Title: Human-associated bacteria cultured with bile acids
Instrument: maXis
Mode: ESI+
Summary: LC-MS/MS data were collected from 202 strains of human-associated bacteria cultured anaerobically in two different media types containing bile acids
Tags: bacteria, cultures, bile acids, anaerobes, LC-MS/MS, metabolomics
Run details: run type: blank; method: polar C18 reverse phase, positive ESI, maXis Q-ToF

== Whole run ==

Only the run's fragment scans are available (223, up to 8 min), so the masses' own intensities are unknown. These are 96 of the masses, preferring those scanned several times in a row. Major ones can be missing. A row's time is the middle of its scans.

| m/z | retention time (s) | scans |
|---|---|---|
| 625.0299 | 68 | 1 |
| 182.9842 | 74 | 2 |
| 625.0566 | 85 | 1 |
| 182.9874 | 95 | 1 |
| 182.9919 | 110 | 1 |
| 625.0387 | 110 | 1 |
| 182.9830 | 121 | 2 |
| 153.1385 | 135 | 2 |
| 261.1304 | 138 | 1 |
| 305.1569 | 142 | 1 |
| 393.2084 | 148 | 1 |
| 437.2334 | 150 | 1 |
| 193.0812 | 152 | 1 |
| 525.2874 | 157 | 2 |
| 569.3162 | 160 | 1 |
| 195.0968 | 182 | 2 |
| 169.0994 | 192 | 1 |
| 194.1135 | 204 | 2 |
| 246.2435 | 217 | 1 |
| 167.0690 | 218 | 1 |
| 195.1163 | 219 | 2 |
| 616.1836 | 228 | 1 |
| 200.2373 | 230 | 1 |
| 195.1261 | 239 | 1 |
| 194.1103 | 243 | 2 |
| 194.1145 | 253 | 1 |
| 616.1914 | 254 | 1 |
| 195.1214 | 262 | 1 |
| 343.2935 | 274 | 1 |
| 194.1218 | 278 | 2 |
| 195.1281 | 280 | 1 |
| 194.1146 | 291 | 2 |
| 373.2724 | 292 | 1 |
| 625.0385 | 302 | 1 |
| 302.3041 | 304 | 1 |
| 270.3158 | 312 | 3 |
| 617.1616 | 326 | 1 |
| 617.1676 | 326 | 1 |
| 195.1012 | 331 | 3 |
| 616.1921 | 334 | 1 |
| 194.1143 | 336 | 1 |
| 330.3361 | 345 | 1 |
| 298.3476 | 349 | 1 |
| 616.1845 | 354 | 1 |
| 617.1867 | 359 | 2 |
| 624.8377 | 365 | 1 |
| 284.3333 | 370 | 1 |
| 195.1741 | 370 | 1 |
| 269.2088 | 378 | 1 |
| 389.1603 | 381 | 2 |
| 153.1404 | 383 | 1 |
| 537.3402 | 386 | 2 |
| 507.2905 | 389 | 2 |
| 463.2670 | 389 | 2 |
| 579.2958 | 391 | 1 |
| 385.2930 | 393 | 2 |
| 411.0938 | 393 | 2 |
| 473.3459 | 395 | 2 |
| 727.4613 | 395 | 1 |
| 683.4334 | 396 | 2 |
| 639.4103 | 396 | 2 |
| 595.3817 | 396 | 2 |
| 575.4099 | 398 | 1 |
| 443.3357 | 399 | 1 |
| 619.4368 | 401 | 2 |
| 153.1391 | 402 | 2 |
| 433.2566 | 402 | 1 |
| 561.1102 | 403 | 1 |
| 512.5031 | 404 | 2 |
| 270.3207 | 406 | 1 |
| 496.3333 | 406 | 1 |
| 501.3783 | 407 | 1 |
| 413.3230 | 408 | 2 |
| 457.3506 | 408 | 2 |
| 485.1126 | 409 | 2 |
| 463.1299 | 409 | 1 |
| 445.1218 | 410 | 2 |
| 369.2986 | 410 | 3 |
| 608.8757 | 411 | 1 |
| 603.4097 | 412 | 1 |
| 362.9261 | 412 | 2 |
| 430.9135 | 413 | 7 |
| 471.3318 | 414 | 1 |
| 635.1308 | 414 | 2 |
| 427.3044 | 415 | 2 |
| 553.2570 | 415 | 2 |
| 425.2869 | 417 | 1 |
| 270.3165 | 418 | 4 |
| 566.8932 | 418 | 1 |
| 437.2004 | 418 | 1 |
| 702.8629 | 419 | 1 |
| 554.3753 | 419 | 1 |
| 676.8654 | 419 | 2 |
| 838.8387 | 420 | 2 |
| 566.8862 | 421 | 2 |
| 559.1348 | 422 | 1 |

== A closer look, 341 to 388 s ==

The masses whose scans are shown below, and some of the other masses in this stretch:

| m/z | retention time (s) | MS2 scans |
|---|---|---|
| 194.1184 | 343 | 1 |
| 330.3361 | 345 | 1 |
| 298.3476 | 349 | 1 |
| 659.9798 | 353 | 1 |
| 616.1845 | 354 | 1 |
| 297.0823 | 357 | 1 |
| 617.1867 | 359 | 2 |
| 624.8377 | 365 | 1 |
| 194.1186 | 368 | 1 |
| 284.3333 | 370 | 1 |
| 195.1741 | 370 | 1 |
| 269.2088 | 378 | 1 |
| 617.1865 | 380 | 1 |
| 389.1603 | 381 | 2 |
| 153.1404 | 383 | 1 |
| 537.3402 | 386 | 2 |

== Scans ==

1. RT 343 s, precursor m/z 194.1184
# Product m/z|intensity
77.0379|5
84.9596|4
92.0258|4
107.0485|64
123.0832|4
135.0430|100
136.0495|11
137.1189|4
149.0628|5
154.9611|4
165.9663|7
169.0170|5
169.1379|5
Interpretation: Ion formula C11H16NO2+; adduct and structure open. This scan alone may not settle the call.

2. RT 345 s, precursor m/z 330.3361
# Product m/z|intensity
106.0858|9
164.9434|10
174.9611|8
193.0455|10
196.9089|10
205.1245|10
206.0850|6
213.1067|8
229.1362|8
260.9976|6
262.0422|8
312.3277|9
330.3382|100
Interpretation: Ion formula probably C20H44NO2+.

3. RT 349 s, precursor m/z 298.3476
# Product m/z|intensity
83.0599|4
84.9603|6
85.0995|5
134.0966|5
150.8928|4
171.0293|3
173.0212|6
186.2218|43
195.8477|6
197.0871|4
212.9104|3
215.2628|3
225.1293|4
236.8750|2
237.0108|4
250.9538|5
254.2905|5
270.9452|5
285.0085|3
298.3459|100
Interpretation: Ion formula C20H44N+; adduct and structure open.

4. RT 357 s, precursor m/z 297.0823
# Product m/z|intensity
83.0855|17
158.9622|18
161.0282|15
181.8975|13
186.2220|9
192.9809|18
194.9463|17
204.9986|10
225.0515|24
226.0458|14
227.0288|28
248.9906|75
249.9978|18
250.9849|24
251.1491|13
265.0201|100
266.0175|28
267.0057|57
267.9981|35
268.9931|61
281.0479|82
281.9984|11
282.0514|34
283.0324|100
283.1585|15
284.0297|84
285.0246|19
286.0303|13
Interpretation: Likely siloxane background ion. This scan alone may not settle the call. Confidence 0.93.

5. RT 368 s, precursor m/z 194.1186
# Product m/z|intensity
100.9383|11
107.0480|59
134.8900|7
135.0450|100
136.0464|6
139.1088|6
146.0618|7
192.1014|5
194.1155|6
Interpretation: Mass differences fit C3H9N to 135.0450. Ion formula C11H16NO2+; adduct and structure open. This scan alone may not settle the call. Confidence 0.97.

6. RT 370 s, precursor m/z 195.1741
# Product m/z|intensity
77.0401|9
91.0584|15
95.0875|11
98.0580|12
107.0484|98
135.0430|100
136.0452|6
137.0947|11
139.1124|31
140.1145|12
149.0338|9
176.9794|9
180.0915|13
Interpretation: Mass differences fit C4H8 to 139.1124. Likely formula C13H22O ([M+H]+, ion C13H23O+). Much of the strong signal is not assigned to this ion.

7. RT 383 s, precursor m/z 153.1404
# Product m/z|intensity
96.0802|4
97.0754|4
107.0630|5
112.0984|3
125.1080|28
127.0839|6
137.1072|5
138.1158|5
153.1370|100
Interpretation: Mass differences fit C2H4 to 125.1080. Small ions: 137.1072 C8H13N2+, 125.1080 C7H13N2+.

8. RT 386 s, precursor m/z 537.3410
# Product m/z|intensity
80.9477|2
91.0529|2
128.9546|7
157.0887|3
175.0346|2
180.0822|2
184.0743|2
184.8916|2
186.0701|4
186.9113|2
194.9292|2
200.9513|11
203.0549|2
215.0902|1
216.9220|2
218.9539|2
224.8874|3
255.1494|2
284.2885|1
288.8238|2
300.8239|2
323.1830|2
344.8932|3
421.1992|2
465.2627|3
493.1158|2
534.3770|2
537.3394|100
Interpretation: Ion formula probably C28H50NaO8+. This scan alone may not settle the call.

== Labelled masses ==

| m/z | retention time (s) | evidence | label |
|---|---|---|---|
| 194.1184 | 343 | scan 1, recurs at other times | probably C11H16NO2+ (perhaps background, or a peak's tail) |
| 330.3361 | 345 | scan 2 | tentatively C20H44NO2+ |
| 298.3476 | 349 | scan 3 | probably C20H44N+ |
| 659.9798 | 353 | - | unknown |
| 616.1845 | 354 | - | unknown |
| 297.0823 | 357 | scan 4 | probably a siloxane background ion |
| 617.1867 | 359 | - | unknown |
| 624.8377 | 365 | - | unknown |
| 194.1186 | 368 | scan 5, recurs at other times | probably C11H16NO2+ (perhaps background, or a peak's tail) |
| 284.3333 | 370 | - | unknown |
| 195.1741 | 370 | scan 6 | probably C13H22O [M+H]+ (the spectrum may be mixed) |
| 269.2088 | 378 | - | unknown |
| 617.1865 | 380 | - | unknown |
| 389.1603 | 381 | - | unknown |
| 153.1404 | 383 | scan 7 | unknown |
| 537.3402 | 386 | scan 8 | tentatively C28H50NaO8+ |